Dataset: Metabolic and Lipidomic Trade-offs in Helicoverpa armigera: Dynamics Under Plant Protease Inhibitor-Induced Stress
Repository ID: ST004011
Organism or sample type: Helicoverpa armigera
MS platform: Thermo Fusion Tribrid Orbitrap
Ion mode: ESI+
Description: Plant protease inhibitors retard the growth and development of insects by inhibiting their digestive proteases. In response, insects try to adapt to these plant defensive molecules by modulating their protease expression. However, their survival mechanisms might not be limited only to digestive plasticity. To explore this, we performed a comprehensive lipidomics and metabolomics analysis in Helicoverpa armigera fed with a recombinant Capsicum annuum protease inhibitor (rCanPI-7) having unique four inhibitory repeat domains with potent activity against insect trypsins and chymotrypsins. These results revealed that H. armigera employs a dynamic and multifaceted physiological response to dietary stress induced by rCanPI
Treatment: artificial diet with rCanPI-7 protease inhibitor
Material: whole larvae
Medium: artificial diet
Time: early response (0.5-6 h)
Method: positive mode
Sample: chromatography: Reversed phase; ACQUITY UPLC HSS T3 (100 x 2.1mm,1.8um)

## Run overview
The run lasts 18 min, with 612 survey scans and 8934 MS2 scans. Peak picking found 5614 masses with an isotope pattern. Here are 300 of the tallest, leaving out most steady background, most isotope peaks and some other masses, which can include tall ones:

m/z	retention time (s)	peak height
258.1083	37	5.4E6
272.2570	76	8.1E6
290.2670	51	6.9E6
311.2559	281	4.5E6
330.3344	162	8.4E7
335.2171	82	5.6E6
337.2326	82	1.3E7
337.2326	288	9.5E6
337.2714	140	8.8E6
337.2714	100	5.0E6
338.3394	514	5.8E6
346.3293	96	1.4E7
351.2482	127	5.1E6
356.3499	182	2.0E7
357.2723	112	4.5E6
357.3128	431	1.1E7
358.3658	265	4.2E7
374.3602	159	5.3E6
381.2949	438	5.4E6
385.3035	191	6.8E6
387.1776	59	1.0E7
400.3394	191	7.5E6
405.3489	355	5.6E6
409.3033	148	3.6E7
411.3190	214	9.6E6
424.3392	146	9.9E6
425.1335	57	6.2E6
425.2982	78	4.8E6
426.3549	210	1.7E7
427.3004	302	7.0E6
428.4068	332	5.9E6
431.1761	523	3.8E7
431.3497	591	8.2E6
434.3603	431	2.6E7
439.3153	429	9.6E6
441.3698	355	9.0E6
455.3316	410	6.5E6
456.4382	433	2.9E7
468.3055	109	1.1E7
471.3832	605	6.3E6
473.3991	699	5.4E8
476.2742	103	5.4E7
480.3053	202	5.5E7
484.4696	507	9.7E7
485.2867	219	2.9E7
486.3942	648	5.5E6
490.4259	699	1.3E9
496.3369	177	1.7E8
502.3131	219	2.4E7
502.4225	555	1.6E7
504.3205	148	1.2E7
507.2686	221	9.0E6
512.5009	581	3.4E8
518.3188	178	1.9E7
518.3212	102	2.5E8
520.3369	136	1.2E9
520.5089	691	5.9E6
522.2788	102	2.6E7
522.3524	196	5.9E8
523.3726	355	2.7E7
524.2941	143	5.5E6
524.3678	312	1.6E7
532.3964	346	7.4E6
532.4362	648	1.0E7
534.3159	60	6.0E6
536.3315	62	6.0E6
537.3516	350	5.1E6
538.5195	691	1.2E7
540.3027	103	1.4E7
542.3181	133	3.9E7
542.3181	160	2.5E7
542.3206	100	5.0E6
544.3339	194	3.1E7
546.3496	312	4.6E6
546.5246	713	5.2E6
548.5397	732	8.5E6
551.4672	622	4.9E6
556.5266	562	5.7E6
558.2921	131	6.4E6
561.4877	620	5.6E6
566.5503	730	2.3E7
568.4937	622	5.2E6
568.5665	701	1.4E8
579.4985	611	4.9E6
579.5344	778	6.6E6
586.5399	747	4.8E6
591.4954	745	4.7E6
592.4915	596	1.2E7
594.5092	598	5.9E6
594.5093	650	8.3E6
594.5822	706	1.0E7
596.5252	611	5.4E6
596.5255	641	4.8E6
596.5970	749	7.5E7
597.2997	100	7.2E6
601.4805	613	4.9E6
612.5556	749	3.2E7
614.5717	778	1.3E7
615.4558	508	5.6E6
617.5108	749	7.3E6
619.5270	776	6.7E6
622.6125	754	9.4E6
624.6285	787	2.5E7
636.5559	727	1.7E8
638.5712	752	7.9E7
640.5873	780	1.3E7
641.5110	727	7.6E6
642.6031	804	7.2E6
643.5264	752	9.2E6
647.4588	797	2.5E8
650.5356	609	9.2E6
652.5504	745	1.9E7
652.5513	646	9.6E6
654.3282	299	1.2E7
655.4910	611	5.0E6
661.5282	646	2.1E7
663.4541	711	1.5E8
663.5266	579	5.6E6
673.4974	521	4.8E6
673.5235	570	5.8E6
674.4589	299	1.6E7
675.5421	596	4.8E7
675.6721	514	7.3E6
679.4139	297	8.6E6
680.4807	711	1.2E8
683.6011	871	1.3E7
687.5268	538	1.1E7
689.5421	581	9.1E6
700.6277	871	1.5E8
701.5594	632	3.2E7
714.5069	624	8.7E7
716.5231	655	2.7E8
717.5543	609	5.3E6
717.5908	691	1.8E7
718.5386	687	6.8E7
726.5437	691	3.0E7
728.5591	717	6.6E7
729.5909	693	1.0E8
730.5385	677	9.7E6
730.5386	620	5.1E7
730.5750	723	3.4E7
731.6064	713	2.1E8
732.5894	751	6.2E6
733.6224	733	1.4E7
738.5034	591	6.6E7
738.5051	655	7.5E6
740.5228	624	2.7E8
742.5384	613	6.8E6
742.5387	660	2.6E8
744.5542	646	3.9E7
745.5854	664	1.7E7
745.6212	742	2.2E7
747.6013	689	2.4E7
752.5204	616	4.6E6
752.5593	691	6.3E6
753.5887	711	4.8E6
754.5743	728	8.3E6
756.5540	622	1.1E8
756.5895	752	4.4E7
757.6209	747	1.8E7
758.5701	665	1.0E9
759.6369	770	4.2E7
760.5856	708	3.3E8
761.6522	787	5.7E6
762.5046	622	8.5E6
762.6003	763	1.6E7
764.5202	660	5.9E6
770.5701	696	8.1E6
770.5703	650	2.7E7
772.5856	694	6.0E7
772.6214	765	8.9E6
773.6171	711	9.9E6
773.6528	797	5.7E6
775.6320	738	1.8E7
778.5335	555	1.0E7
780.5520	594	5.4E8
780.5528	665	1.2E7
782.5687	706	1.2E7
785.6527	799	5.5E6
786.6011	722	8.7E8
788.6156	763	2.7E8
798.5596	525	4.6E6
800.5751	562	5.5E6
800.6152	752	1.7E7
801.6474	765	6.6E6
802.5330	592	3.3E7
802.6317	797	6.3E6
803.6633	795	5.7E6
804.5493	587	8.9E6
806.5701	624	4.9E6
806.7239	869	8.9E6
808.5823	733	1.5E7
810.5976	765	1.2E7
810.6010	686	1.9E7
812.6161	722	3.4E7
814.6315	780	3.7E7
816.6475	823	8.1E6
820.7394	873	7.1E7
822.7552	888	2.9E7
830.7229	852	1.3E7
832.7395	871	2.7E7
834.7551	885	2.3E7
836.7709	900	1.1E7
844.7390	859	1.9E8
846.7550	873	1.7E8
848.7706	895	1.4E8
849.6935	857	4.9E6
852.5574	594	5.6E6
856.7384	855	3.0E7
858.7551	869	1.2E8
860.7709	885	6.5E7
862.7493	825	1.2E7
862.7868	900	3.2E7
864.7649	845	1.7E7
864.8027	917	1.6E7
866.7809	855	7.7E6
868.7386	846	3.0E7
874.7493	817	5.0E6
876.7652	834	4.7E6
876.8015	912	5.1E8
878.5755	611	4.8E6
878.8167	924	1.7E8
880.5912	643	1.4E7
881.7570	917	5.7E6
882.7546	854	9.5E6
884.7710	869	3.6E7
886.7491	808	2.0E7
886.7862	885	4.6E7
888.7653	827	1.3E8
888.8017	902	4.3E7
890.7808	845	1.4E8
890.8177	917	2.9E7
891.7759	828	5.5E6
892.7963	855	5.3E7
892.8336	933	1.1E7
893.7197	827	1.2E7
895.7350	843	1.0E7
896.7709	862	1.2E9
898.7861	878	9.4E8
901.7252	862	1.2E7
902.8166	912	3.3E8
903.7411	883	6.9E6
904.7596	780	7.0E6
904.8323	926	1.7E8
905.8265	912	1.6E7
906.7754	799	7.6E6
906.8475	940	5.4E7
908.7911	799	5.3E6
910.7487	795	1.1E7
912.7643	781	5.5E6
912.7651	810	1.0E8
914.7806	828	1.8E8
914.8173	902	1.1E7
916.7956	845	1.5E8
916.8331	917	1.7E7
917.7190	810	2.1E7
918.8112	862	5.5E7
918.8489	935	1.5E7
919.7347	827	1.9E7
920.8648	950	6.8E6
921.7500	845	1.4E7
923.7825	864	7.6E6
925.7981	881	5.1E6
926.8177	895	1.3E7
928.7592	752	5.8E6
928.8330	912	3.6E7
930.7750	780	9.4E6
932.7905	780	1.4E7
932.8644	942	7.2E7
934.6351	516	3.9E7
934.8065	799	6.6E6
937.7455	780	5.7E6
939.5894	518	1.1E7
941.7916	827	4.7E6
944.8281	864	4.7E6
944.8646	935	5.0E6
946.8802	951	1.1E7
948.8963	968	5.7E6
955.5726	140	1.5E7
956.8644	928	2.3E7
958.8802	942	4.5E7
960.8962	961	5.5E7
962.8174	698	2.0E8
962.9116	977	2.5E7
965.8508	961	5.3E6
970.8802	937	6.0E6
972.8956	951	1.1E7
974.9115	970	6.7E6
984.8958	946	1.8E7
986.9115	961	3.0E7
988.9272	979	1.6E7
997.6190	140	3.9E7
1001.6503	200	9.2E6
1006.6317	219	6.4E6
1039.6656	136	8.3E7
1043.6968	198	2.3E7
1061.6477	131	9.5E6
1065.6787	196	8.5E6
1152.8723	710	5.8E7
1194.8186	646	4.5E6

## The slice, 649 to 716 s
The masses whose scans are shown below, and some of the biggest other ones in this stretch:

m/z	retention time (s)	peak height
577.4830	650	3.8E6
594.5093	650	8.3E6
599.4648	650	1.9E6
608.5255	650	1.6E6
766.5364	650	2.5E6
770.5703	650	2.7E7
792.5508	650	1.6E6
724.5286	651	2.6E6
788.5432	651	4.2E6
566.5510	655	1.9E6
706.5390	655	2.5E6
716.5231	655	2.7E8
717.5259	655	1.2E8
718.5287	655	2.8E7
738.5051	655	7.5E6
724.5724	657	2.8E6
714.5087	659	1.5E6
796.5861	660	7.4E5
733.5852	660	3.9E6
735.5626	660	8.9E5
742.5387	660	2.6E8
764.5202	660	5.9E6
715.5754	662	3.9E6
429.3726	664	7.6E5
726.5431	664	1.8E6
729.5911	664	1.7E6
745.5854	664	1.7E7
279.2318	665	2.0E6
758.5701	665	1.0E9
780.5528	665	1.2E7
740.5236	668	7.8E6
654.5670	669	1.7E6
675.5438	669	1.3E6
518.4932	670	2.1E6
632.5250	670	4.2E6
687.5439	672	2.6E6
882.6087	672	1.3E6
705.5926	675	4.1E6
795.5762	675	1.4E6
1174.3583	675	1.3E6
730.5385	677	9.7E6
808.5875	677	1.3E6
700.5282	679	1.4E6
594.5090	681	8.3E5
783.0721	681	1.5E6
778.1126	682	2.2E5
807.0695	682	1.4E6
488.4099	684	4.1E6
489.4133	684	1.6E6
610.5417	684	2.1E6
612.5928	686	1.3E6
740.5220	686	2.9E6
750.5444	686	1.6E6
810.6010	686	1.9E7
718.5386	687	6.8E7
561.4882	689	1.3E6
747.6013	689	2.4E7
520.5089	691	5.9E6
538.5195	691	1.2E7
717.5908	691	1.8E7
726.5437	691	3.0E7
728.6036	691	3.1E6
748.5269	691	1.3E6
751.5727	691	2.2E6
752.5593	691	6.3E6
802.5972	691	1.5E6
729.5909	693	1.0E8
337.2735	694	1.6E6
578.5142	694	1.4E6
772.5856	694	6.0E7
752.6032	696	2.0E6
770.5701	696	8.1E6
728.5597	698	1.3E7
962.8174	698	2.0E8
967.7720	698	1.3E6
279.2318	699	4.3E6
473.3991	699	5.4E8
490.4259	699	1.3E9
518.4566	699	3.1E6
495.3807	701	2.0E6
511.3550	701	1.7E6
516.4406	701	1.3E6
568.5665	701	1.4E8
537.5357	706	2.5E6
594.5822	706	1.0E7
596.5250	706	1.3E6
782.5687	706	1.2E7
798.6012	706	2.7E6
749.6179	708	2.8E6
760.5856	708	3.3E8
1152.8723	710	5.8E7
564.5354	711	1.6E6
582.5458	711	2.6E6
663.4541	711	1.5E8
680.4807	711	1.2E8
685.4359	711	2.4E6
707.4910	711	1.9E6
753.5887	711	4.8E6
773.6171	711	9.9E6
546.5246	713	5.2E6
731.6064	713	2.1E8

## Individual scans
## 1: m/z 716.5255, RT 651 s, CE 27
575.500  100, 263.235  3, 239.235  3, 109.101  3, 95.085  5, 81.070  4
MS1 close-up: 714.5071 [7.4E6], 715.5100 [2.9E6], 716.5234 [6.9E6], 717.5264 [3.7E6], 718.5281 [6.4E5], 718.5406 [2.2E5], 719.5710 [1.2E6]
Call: phosphatidylethanolamine; PE 34:2; C39H74NO8P; [M+H]+. Only the total of carbons and double bonds is known.
Annotated peaks: 95.085: C7H11+; 575.500: C37H67O4+ (loss of C2H8NO4P)

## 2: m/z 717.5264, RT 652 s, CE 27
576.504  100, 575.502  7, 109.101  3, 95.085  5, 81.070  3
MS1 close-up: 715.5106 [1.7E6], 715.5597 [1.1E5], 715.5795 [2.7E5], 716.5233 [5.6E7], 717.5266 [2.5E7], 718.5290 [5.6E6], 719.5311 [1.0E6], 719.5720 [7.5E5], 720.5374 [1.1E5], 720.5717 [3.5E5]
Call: Lipid PE 34:2 (C39H74NO8P, [M+H]+); chains and positions are not fixed. What was isolated is the M+1 isotope of that ion. Confidence 0.91.

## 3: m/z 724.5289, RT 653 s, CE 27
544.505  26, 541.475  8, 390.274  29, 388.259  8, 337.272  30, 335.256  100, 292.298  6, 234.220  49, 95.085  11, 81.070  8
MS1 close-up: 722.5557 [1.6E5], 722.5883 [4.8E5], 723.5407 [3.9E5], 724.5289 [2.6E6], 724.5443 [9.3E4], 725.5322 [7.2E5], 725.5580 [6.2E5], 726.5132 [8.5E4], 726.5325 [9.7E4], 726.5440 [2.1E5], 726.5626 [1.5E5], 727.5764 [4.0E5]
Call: C41H75NO7P+; most likely C41H74NO7P as [M+H]+. No structure assigned. Confidence 0.96. Class: Glycerophospholipids.
Annotated peaks: 81.070: C6H9+; 95.085: C7H11+; 234.220: C16H28N+; 292.298: C20H38N+; 335.256: C21H35O3+; 337.272: C21H37O3+; 544.505: C36H66NO2+ (loss of C5H9O5P)

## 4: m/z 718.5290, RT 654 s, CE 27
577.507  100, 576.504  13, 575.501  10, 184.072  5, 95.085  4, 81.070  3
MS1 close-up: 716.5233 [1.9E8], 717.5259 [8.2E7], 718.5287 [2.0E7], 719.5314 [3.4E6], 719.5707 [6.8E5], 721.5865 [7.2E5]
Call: Probably PE 34:2, C39H74NO8P, as [M+H]+. What was isolated is the M+2 isotope of that ion. Confidence 0.75.

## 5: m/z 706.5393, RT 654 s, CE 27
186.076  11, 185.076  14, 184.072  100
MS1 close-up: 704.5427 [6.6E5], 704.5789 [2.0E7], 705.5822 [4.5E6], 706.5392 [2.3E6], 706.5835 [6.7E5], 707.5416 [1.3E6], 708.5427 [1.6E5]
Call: [M+H]+ of PC 30:0, C38H76NO8P (rule-based lipid annotation).
Annotated peaks: 184.072: C5H15NO4P+

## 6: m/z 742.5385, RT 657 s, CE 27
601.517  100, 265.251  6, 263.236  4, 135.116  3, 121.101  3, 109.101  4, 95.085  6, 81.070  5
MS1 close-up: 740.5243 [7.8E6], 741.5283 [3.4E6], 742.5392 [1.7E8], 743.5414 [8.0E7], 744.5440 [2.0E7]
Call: PE 36:3, C41H76NO8P, [M+H]+; phosphatidylethanolamine by its class-specific fragments.
Annotated peaks: 81.070: C6H9+; 95.085: C7H11+; 265.251: C18H33O+; 601.517: C39H69O4+ (loss of C2H8NO4P)

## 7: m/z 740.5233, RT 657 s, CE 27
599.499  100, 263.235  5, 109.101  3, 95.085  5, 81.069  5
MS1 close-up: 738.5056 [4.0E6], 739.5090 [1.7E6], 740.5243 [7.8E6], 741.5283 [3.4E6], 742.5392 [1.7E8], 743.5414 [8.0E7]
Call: [M+H]+ of PE 36:4, C41H74NO8P (rule-based lipid annotation). Only the total of carbons and double bonds is known.
Annotated peaks: 81.069: C6H9+; 95.085: C7H11+; 263.235: C18H31O+; 599.499: C39H67O4+ (loss of C2H8NO4P)

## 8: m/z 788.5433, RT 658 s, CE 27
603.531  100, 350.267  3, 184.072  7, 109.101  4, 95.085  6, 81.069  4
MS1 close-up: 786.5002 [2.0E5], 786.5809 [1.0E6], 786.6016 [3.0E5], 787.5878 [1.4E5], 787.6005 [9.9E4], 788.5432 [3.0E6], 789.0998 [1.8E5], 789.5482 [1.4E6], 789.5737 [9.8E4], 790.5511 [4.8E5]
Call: PS 36:2, C42H78NO10P, [M+H]+; phosphatidylserine by its class-specific fragments.
Annotated peaks: 81.069: C6H9+; 95.085: C7H11+; 109.101: C8H13+; 603.531: C39H71O4+ (loss of C3H8NO6P)

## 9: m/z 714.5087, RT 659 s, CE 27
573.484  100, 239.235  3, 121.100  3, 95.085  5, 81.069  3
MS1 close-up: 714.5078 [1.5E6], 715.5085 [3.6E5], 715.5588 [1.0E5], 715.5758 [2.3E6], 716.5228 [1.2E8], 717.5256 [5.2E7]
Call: Lipid: PE 34:3 (C39H72NO8P, [M+H]+).
Annotated peaks: 95.085: C7H11+; 573.484: C37H65O4+ (loss of C2H8NO4P)

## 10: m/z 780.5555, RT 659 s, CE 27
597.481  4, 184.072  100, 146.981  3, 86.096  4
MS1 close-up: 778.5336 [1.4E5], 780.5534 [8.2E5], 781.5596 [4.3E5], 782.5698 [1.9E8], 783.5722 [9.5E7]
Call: C44H79NO8P+; most likely C44H78NO8P as [M+H]+. No structure assigned. Confidence 0.99. Class: Glycerophospholipids.
Annotated peaks: 184.072: C5H15NO4P+

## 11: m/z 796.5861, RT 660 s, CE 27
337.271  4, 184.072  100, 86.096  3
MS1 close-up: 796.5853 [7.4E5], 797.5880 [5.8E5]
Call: Ion formula C45H83NO8P+; adduct and structure open. Confidence 1.00. Class: Glycerophospholipids.
Annotated peaks: 184.072: C5H15NO4P+; 337.271: C21H37O3+

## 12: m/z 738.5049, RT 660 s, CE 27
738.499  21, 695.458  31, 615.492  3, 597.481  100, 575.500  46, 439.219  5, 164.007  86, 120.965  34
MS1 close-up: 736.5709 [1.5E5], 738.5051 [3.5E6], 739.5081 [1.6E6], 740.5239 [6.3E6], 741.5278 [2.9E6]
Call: Comes out with scan 1, and together they fit one molecule, C39H74NO8P, as [M+H]+ there and [M+Na]+ here. The ion is then C39H74NNaO8P+.
Annotated peaks: 164.007: C2H8NNaO4P+; 439.219: C21H37NaO6P+; 597.481: C37H66NaO4+ (loss of C2H8NO4P); 695.458: C37H69NaO8P+ (loss of C2H5N); 738.499: C39H74NNaO8P+ (precursor)

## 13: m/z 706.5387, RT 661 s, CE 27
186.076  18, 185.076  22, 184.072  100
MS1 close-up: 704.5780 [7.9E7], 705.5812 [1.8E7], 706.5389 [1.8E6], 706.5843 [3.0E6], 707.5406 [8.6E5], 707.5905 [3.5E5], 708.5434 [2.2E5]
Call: C38H77NO8P+; most likely C38H76NO8P as [M+H]+. No structure assigned. Confidence 0.96. Class: Glycerophospholipids.
Annotated peaks: 184.072: C5H15NO4P+

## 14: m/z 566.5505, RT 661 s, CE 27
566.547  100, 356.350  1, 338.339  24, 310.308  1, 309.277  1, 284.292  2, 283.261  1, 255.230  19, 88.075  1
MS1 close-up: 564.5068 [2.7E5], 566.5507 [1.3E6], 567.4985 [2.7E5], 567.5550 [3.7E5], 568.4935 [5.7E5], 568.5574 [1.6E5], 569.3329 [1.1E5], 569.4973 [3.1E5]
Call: Tentative composition C36H72NO3+. Confidence 0.78.
Annotated peaks: 88.075: C4H10NO+; 255.230: C16H31O2+; 284.292: C18H38NO+; 309.277: C20H37O2+; 338.339: C22H44NO+; 566.547: C36H72NO3+ (precursor)

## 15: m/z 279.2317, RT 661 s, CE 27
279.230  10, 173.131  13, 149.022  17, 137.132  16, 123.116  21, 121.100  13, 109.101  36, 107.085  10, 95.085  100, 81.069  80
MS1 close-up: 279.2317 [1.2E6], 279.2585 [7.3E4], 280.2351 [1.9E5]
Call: C18H30O2, seen as [M+H]+: FA 18:3. Double-bond position and branching are not determined. Belongs to fatty acid.
Annotated peaks: 81.069: C6H9+ (loss of C12H22O2); 95.085: C7H11+ (loss of C11H20O2); 107.085: C8H11+ (loss of C10H20O2); 109.101: C8H13+ (loss of C10H18O2); 121.100: C9H13+ (loss of C9H18O2); 123.116: C9H15+ (loss of C9H16O2); 137.132: C10H17+ (loss of C8H14O2); 279.230: C18H31O2+ (precursor)

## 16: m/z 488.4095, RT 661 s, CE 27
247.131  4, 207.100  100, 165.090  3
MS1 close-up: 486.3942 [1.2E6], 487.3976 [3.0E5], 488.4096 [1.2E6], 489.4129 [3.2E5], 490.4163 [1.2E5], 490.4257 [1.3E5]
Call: C31H54NO3+; most likely C31H50O3 as [M+NH4]+. No structure assigned. Confidence 0.97. Class: Prenol lipids.
Annotated peaks: 207.100: C12H15O3+; 247.131: C15H19O3+
Possible structures for C31H50O3 [M+NH4]+ (probability): C=C(C)CCCC(C)CCCC(C)CCCC1(C)CCc2c(C)c(OC(C)=O)c(C)c(C)c2O1 0.51; CCCCCCCCCCCCCC=CCC1(C)CCc2c(C)c(OC(C)=O)c(C)c(C)c2O1 0.07; none of these 0.42

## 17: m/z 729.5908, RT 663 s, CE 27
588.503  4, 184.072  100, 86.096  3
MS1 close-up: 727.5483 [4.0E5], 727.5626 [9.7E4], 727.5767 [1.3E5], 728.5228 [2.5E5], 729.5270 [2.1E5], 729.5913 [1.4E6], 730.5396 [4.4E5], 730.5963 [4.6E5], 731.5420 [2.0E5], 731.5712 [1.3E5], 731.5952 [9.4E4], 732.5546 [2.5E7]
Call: Lipid SM 36:2;O2 (C41H81N2O6P, [M+H]+); chains and positions are not fixed. Confidence 1.00.
Annotated peaks: 184.072: C5H15NO4P+

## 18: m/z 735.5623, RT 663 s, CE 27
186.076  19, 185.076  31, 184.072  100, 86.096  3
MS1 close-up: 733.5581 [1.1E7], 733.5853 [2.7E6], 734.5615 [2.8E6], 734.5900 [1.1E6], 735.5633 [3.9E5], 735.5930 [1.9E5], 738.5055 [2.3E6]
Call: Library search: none. Formula candidates: C39H80N2O8P+ 0.12.

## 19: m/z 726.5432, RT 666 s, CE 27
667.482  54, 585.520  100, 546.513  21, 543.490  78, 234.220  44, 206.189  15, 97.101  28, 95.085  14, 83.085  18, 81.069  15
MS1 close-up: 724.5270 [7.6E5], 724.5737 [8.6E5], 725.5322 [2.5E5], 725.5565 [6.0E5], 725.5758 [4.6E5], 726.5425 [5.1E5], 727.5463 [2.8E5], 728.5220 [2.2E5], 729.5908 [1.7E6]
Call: C41H77NO7P+; most likely C41H76NO7P as [M+H]+. No structure assigned. Confidence 0.77. Class: Glycerophospholipids.
Annotated peaks: 81.069: C6H9+; 83.085: C6H11+; 95.085: C7H11+; 97.101: C7H13+; 206.189: C14H24N+; 234.220: C16H28N+; 585.520: C39H69O3+ (loss of C2H8NO4P)

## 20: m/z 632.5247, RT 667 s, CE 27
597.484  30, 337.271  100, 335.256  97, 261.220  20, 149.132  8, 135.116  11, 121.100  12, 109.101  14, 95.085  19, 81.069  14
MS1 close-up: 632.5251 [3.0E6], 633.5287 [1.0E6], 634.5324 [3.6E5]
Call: Lipid: DG 18:2_18:3 (C39H66O5, [M+NH4]+).
Annotated peaks: 81.069: C6H9+; 95.085: C7H11+; 109.101: C8H13+; 121.100: C9H13+; 135.116: C10H15+; 149.132: C11H17+; 261.220: C18H29O+; 335.256: C21H35O3+; 337.271: C21H37O3+; 597.484: C39H65O4+ (loss of H2O + NH3)

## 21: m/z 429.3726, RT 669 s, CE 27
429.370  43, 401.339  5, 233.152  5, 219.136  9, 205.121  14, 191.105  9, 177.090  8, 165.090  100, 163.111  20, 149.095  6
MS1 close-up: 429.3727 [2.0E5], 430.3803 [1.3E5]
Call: Ion formula C29H49O2+; adduct and structure open. Confidence 0.99. Class: Prenol lipids.
Annotated peaks: 149.095: C10H13O+; 163.111: C11H15O+; 165.090: C10H13O2+; 177.090: C11H13O2+; 191.105: C12H15O2+; 205.121: C13H17O2+; 219.136: C14H19O2+; 233.152: C15H21O2+ (loss of C14H28); 401.339: C27H45O2+ (loss of C2H4); 429.370: C29H49O2+ (precursor)

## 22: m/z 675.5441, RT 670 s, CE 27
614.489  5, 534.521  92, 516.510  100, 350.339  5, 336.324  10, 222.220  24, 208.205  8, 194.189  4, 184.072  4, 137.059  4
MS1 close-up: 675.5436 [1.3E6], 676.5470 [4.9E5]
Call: Lipid PE-Cer 35:1;O2 (C37H75N2O6P, [M+H]+); chains and positions are not fixed. Confidence 0.99.
Annotated peaks: 137.059: C8H9O2+; 184.072: C5H15NO4P+; 208.205: C14H26N+; 222.220: C15H28N+; 336.324: C22H42NO+; 350.339: C23H44NO+; 516.510: C35H66NO+; 534.521: C35H68NO2+ (loss of C2H8NO4P); 614.489: C35H69NO5P+ (loss of C2H7NO)

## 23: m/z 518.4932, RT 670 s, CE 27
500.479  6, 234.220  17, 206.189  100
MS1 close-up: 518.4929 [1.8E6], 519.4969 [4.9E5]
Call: Ion formula C34H64NO2+; adduct and structure open. Confidence 1.00. Class: Fatty Acyls.
Annotated peaks: 206.189: C14H24N+; 234.220: C16H28N+; 500.479: C34H62NO+ (loss of H2O)

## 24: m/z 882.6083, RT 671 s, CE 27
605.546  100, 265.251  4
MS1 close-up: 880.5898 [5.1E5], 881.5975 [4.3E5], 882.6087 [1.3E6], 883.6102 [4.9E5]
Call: Level 3: PI 36:1 | C45H85O13P | [M+NH4]+. Only the total of carbons and double bonds is known.
Annotated peaks: 605.546: C39H73O4+

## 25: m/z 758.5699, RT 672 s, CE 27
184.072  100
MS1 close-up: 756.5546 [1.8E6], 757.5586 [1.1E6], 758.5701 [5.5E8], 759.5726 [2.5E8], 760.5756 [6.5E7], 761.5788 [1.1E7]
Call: Lipid PC 34:2 (C42H80NO8P, [M+H]+); chains and positions are not fixed. Confidence 0.99.
Annotated peaks: 184.072: C5H15NO4P+

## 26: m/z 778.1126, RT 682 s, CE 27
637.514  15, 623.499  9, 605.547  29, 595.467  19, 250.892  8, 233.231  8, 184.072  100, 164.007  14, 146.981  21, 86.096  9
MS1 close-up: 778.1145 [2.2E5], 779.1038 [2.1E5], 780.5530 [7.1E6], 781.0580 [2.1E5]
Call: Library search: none. Formula: undetermined. Fragments with one fitting formula: 86.096 C5H12N+.

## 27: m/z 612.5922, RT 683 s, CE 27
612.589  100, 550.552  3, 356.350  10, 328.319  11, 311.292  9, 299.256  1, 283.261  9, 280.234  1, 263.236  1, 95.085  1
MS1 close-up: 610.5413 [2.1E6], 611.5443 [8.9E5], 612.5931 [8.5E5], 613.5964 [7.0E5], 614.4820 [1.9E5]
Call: Ion formula C38H78NO4+; adduct and structure open. Confidence 0.94.
Annotated peaks: 95.085: C7H11+; 263.236: C18H31O+; 283.261: C18H35O2+; 299.256: C18H35O3+; 311.292: C20H39O2+; 328.319: C20H42NO2+; 356.350: C22H46NO2+; 550.552: C36H72NO2+ (loss of C2H6O2); 612.589: C38H78NO4+ (precursor)

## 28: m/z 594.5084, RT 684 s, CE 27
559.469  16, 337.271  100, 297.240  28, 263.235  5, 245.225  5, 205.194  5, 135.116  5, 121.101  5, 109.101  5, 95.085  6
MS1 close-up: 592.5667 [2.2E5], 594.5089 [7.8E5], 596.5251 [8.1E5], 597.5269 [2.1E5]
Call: diacylglycerol; DG 15:1_18:2; C36H64O5; [M+NH4]+.
Annotated peaks: 95.085: C7H11+; 109.101: C8H13+; 121.101: C9H13+; 135.116: C10H15+; 205.194: C15H25+; 245.225: C18H29+; 263.235: C18H31O+; 297.240: C18H33O3+; 337.271: C21H37O3+; 559.469: C36H63O4+ (loss of H2O + NH3)

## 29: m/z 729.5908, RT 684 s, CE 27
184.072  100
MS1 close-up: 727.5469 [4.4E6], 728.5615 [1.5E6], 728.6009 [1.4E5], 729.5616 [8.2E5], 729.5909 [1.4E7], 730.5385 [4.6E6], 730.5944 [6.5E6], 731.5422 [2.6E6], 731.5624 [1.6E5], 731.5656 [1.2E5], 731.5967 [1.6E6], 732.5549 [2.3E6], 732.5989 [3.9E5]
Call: Lipid SM 36:2;O2 (C41H81N2O6P, [M+H]+); chains and positions are not fixed. Confidence 0.97.
Annotated peaks: 184.072: C5H15NO4P+

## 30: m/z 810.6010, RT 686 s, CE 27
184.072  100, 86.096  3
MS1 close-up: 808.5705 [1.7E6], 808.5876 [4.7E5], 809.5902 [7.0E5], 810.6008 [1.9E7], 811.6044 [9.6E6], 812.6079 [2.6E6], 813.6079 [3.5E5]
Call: C46H85NO8P+; most likely C46H84NO8P as [M+H]+. No structure assigned. Confidence 1.00. Class: Glycerophospholipids.
Annotated peaks: 184.072: C5H15NO4P+

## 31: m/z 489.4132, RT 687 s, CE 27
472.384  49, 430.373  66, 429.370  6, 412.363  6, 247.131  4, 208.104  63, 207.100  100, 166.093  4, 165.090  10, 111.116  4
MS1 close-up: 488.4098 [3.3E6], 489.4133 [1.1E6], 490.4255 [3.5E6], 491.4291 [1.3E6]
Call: Ion formula C31H54NO3+; adduct and structure open. What was isolated is the M+1 isotope of that ion.

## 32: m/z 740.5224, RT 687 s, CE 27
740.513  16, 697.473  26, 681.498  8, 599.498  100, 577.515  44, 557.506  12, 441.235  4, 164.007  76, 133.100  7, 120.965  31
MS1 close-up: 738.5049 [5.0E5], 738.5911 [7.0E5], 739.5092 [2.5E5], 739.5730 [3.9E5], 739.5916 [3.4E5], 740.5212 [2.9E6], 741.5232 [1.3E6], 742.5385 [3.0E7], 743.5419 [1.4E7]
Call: C39H76NNaO8P+; most likely C39H76NO8P as [M+Na]+. No structure assigned. Confidence 0.91. Class: Glycerophospholipids.
Annotated peaks: 133.100: C10H13+; 164.007: C2H8NNaO4P+; 599.498: C37H68NaO4+ (loss of C2H8NO4P); 697.473: C37H71NaO8P+ (loss of C2H5N); 740.513: C39H76NNaO8P+ (precursor)

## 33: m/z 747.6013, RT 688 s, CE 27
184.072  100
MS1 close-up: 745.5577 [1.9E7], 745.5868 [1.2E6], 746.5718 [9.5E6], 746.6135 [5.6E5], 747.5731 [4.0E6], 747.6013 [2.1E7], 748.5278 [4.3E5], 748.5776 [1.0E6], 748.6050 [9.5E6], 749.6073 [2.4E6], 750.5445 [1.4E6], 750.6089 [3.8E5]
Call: Ion formula C41H84N2O7P+; adduct and structure open. Another ion of the same compound would help confirm this. Confidence 0.93.
Annotated peaks: 184.072: C5H15NO4P+

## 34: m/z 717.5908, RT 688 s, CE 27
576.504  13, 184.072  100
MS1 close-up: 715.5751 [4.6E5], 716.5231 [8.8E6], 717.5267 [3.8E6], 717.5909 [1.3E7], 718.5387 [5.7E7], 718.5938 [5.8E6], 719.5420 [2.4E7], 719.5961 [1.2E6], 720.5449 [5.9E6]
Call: C40H82N2O6P+; most likely C40H81N2O6P as [M+H]+. No structure assigned. Confidence 1.00. Class: Sphingolipids.
Annotated peaks: 184.072: C5H15NO4P+

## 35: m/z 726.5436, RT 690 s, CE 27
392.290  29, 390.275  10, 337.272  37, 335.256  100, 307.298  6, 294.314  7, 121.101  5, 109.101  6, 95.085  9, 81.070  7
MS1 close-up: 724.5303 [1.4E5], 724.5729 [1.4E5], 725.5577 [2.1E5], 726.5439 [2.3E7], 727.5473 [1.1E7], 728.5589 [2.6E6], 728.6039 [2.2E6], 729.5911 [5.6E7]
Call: Ion formula C41H77NO7P+; adduct and structure open. Confidence 0.98. Class: Glycerophospholipids.
Annotated peaks: 81.070: C6H9+; 95.085: C7H11+; 109.101: C8H13+; 121.101: C9H13+; 294.314: C20H40N+; 307.298: C21H39O+; 335.256: C21H35O3+; 337.272: C21H37O3+

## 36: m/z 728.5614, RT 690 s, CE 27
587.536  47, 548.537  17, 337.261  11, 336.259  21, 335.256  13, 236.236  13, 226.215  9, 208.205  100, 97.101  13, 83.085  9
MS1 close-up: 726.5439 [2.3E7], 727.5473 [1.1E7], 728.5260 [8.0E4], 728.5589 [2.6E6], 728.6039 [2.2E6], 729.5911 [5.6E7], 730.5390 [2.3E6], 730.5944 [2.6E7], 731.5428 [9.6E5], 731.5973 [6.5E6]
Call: Ion formula C41H79NO7P+; adduct and structure open. Confidence 0.96. Class: Glycerophospholipids. A better scan would help confirm this.
Annotated peaks: 83.085: C6H11+; 97.101: C7H13+; 208.205: C14H26N+; 226.215: C14H28NO+; 236.236: C16H30N+; 335.256: C21H35O3+; 548.537: C36H70NO2+ (loss of C5H9O5P); 587.536: C39H71O3+ (loss of C2H8NO4P)

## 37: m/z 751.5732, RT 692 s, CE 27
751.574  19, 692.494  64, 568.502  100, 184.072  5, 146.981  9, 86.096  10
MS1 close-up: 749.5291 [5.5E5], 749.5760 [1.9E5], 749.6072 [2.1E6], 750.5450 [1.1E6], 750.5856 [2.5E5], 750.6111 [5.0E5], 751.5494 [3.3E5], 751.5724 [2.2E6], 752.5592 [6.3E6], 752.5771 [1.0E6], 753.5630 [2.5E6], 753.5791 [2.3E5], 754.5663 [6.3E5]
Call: Appears at about the same time as scan 29, and the two masses fit one molecule, C41H81N2O6P, as [M+H]+ there and [M+Na]+ here. Lipid SM 36:2;O2 (C41H81N2O6P, [M+Na]+); chains and positions are not fixed. Confidence 0.99.
Annotated peaks: 86.096: C5H12N+; 146.981: C2H5NaO4P+; 692.494: C38H72NNaO6P+ (loss of C3H9N); 751.574: C41H81N2NaO6P+ (precursor)

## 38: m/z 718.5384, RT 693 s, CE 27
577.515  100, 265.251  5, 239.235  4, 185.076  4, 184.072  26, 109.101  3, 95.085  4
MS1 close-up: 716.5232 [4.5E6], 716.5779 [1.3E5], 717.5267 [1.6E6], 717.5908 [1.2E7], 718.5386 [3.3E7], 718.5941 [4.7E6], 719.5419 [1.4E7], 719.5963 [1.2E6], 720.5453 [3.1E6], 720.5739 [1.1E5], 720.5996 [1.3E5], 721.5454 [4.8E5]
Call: Comes out with scan 32, and the two masses fit one molecule, C39H76NO8P, as [M+Na]+ there and [M+H]+ here. So this ion is probably C39H77NO8P+.
Annotated peaks: 95.085: C7H11+; 184.072: C5H15NO4P+; 265.251: C18H33O+; 577.515: C37H69O4+ (loss of C2H8NO4P)

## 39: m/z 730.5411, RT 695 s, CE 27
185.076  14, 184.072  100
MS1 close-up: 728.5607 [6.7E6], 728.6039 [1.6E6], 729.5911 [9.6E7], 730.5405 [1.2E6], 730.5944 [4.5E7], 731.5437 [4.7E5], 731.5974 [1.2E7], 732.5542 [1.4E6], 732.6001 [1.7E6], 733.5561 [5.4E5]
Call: Tentative composition C40H77NO8P+. Confidence 0.77. Class: Glycerophospholipids. The spectrum may be mixed.
Annotated peaks: 184.072: C5H15NO4P+

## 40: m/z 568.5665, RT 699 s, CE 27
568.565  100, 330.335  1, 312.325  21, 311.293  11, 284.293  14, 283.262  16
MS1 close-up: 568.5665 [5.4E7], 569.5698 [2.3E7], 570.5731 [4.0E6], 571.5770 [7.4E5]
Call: Ion formula C36H74NO3+; adduct and structure open. Confidence 0.99. Class: Fatty Acyls.
Annotated peaks: 283.262: C18H35O2+; 284.293: C18H38NO+; 311.293: C20H39O2+; 312.325: C20H42NO+; 568.565: C36H74NO3+ (precursor)

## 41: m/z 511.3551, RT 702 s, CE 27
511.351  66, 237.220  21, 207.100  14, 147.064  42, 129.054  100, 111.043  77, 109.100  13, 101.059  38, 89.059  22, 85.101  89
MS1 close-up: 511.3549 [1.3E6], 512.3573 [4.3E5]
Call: alpha-TOCHOPHERYL ACETATE, CC(=O)Oc1c(C)c(C)c2c(c1C)CCC(C)(CCCC(C)CCCC(C)CCCC(C)C)O2 or a close isomer (C31H52O3, [M+K]+). Confidence 0.93. Class: Prenol lipids. Another ion of the same compound would help confirm this.
Annotated peaks: 85.101: C6H13+; 101.059: C5H9O2+; 109.100: C8H13+; 111.043: C6H7O2+; 129.054: C6H9O3+; 207.100: C12H15O3+; 237.220: C16H29O+; 511.351: C31H52KO3+ (precursor)

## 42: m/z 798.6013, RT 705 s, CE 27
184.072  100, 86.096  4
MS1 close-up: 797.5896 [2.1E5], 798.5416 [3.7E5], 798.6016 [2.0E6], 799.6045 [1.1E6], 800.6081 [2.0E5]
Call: Ion formula C45H85NO8P+; adduct and structure open. Confidence 1.00. Class: Glycerophospholipids.
Annotated peaks: 184.072: C5H15NO4P+

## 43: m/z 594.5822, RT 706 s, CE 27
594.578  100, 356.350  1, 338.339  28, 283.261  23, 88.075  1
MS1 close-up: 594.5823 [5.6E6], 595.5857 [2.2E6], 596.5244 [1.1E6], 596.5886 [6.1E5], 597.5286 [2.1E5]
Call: Ion formula C38H76NO3+; adduct and structure open. Confidence 0.98.
Annotated peaks: 283.261: C18H35O2+; 338.339: C22H44NO+; 356.350: C22H46NO2+; 594.578: C38H76NO3+ (precursor)

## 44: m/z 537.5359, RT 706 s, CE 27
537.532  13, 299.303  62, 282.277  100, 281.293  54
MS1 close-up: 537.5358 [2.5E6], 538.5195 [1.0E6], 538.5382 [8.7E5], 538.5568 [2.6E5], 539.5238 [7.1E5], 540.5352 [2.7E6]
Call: [M+H]+ of C34H68N2O2; probably N-[2-(hexadecanoylamino)ethyl]hexadecanamide, CCCCCCCCCCCCCCCC(=O)NCCNC(=O)CCCCCCCCCCCCCCC or a near isomer. Confidence 0.73. Class: Fatty Acyls.
Annotated peaks: 281.293: C18H37N2+; 282.277: C18H36NO+; 299.303: C18H39N2O+; 537.532: C34H69N2O2+ (precursor)

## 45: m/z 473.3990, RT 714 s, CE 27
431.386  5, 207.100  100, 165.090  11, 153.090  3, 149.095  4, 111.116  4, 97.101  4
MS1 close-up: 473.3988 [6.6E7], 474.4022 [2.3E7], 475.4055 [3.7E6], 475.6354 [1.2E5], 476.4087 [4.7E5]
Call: Appears at about the same time as scan 41, and the two masses fit one molecule, C31H52O3, as [M+K]+ there and [M+H]+ here. alpha-TOCHOPHERYL ACETATE, C31H52O3, [M+H]+, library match (level 2). SMILES C(CC(C)CCCC(C)CCCC(C)C)CC1(C)CCc2c(C)c(OC(C)=O)c(C)c(C)c2O1 Branching and double-bond position are not determined by this spectrum. Class: Prenol lipids.
Annotated peaks: 97.101: C7H13+; 111.116: C8H15+; 149.095: C10H13O+; 153.090: C9H13O2+; 165.090: C10H13O2+; 207.100: C12H15O3+; 431.386: C29H51O2+ (loss of C2H2O)

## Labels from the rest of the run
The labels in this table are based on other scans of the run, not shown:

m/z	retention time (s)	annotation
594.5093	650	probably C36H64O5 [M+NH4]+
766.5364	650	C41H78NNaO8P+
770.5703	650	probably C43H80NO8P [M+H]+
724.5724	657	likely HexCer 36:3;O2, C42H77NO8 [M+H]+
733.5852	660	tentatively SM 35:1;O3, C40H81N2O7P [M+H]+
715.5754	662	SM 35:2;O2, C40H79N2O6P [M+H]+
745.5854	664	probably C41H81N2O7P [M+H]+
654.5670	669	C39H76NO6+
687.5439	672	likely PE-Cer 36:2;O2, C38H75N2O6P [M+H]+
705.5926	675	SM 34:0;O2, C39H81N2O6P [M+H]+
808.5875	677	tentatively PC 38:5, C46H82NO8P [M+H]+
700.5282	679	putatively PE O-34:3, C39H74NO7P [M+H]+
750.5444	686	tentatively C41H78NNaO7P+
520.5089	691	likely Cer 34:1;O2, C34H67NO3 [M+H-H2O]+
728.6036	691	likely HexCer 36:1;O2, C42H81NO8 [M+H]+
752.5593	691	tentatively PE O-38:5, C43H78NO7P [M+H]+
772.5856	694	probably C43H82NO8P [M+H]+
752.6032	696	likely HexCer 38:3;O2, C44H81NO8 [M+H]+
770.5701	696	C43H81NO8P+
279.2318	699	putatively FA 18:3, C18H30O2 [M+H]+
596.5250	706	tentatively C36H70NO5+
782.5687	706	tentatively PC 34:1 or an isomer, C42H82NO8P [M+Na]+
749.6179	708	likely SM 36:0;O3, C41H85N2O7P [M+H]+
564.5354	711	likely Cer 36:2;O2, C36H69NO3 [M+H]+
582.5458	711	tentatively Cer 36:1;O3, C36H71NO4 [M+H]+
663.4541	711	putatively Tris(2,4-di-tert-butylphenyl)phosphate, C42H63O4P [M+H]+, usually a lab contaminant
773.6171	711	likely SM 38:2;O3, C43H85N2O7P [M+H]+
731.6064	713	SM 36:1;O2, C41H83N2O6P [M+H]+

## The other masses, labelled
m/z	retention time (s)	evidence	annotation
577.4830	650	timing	probably [M+H]+ of the molecule that gives 594.5093 (C36H64O5)
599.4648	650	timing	probably [M+Na]+ of the molecule that gives 594.5093 (C36H64O5)
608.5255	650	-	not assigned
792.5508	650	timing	probably [M+Na]+ of the molecule that gives 770.5703 (C43H80NO8P)
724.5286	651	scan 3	probably C41H74NO7P [M+H]+
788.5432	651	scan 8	PS 36:2, C42H78NO10P [M+H]+
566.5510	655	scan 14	tentatively C36H72NO3+
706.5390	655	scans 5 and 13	PC 30:0, C38H76NO8P [M+H]+
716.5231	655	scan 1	PE 34:2, C39H74NO8P [M+H]+
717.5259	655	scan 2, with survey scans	probably an isotope peak of 716.5231
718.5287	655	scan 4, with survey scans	probably an isotope peak of 716.5231
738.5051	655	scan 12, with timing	probably [M+Na]+ of the molecule that gives 716.5231 (PE 34:2)
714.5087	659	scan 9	PE 34:3, C39H72NO8P [M+H]+
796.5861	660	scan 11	C45H83NO8P+
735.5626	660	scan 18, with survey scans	probably an isotope peak of 732.5542
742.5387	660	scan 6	PE 36:3, C41H76NO8P [M+H]+
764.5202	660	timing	probably [M+Na]+ of the molecule that gives 742.5387 (PE 36:3)
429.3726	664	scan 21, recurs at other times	C29H49O2+ (perhaps background, or a peak's tail)
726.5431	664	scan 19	probably C41H76NO7P [M+H]+
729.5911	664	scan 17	SM 36:2;O2, C41H81N2O6P [M+H]+
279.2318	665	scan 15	putatively FA 18:3, C18H30O2 [M+H]+
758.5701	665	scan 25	PC 34:2, C42H80NO8P [M+H]+
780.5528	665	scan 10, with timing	probably C44H78NO8P [M+H]+, though it may just be [M+Na]+ of the molecule that gives 758.5701 (PC 34:2)
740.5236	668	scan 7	PE 36:4, C41H74NO8P [M+H]+
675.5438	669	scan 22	PE-Cer 35:1;O2, C37H75N2O6P [M+H]+
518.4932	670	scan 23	C34H64NO2+
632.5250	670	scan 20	DG 18:2_18:3, C39H66O5 [M+NH4]+
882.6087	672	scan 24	PI 36:1, C45H85O13P [M+NH4]+
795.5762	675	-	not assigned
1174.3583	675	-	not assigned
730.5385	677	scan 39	tentatively C40H77NO8P+ (the spectrum may be mixed)
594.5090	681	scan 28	DG 15:1_18:2, C36H64O5 [M+NH4]+
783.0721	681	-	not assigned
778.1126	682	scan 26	not assigned
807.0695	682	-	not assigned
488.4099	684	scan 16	probably C31H50O3 [M+NH4]+
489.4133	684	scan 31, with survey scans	probably an isotope peak of 488.4099
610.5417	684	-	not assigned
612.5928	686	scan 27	C38H78NO4+
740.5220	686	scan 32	probably C39H76NO8P [M+Na]+
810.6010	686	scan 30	probably C46H84NO8P [M+H]+
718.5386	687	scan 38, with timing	probably [M+H]+ of the molecule that gives 740.5220 (C39H76NO8P)
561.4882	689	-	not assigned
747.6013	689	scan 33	probably C41H84N2O7P+
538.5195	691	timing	probably [M+H]+ of the molecule that gives 520.5089 (likely Cer 34:1;O2)
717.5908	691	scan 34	probably C40H81N2O6P [M+H]+
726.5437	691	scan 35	C41H77NO7P+
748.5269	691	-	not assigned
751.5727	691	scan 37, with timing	probably [M+Na]+ of the molecule that gives 729.5909 (SM 36:2;O2)
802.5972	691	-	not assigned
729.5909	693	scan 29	SM 36:2;O2, C41H81N2O6P [M+H]+
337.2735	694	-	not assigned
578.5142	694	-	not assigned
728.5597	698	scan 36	probably C41H79NO7P+
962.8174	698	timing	probably [2M+NH4]+ of the molecule that gives 473.3991 (putatively alpha-TOCHOPHERYL ACETATE or an isomer)
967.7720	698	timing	probably [2M+Na]+ of the molecule that gives 473.3991 (putatively alpha-TOCHOPHERYL ACETATE or an isomer)
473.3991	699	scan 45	putatively alpha-TOCHOPHERYL ACETATE or an isomer, C31H52O3 [M+H]+
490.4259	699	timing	probably [M+NH4]+ of the molecule that gives 473.3991 (putatively alpha-TOCHOPHERYL ACETATE or an isomer)
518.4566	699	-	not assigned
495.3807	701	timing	probably [M+Na]+ of the molecule that gives 473.3991 (putatively alpha-TOCHOPHERYL ACETATE or an isomer)
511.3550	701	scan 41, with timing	probably [M+K]+ of the molecule that gives 473.3991 (putatively alpha-TOCHOPHERYL ACETATE or an isomer)
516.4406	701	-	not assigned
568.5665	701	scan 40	C36H74NO3+
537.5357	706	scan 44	likely N-[2-(hexadecanoylamino)ethyl]hexadecanamide or an isomer, C34H68N2O2 [M+H]+, usually a lab contaminant
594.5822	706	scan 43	C38H76NO3+
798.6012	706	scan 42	C45H85NO8P+
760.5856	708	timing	probably [M+H]+ of the molecule that gives 782.5687 (tentatively PC 34:1 or an isomer)
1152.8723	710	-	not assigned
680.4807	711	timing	probably [M+NH4]+ of the molecule that gives 663.4541 (putatively Tris(2,4-di-tert-butylphenyl)phosphate), usually a lab contaminant
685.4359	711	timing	probably [M+Na]+ of the molecule that gives 663.4541 (putatively Tris(2,4-di-tert-butylphenyl)phosphate), usually a lab contaminant
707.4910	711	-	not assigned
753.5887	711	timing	probably [M+Na]+ of the molecule that gives 731.6064 (SM 36:1;O2)
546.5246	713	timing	probably [M+H-H2O]+ of the molecule that gives 564.5354 (likely Cer 36:2;O2)

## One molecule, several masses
- At 650 s, 2 masses probably come from one molecule, C43H80NO8P: 770.5703 [M+H]+ and 792.5508 [M+Na]+.
- At 650 s, 3 masses probably come from one molecule, C36H64O5: 594.5093 [M+NH4]+, 577.4830 [M+H]+ and 599.4648 [M+Na]+.
- At 655 s, 2 masses probably come from one molecule, PE 34:2 (C39H74NO8P): 716.5231 [M+H]+ and 738.5051 [M+Na]+.
- At 660 s, 2 masses probably come from one molecule, PE 36:3 (C41H76NO8P): 742.5387 [M+H]+ and 764.5202 [M+Na]+.
- At 686 s, 2 masses probably come from one molecule, C39H76NO8P: 740.5220 [M+Na]+ and 718.5386 [M+H]+.
- At 691 s, 2 masses probably come from one molecule, likely Cer 34:1;O2 (C34H67NO3): 520.5089 [M+H-H2O]+ and 538.5195 [M+H]+.
- At 693 s, 2 masses probably come from one molecule, SM 36:2;O2 (C41H81N2O6P): 729.5909 [M+H]+ and 751.5727 [M+Na]+.
- At 699 s, 6 masses probably come from one molecule, putatively alpha-TOCHOPHERYL ACETATE or an isomer (C31H52O3): 473.3991 [M+H]+, 495.3807 [M+Na]+, 490.4259 [M+NH4]+, 511.3550 [M+K]+, 967.7720 [2M+Na]+ and 962.8174 [2M+NH4]+.
- At 706 s, 2 masses probably come from one molecule, tentatively PC 34:1 or an isomer (C42H82NO8P): 782.5687 [M+Na]+ and 760.5856 [M+H]+.
- At 711 s, 3 masses probably come from one molecule, putatively Tris(2,4-di-tert-butylphenyl)phosphate (C42H63O4P), usually a lab contaminant: 663.4541 [M+H]+, 685.4359 [M+Na]+ and 680.4807 [M+NH4]+.
- At 711 s, 2 masses probably come from one molecule, likely Cer 36:2;O2 (C36H69NO3): 564.5354 [M+H]+ and 546.5246 [M+H-H2O]+.
- At 713 s, 2 masses probably come from one molecule, SM 36:1;O2 (C41H83N2O6P): 731.6064 [M+H]+ and 753.5887 [M+Na]+.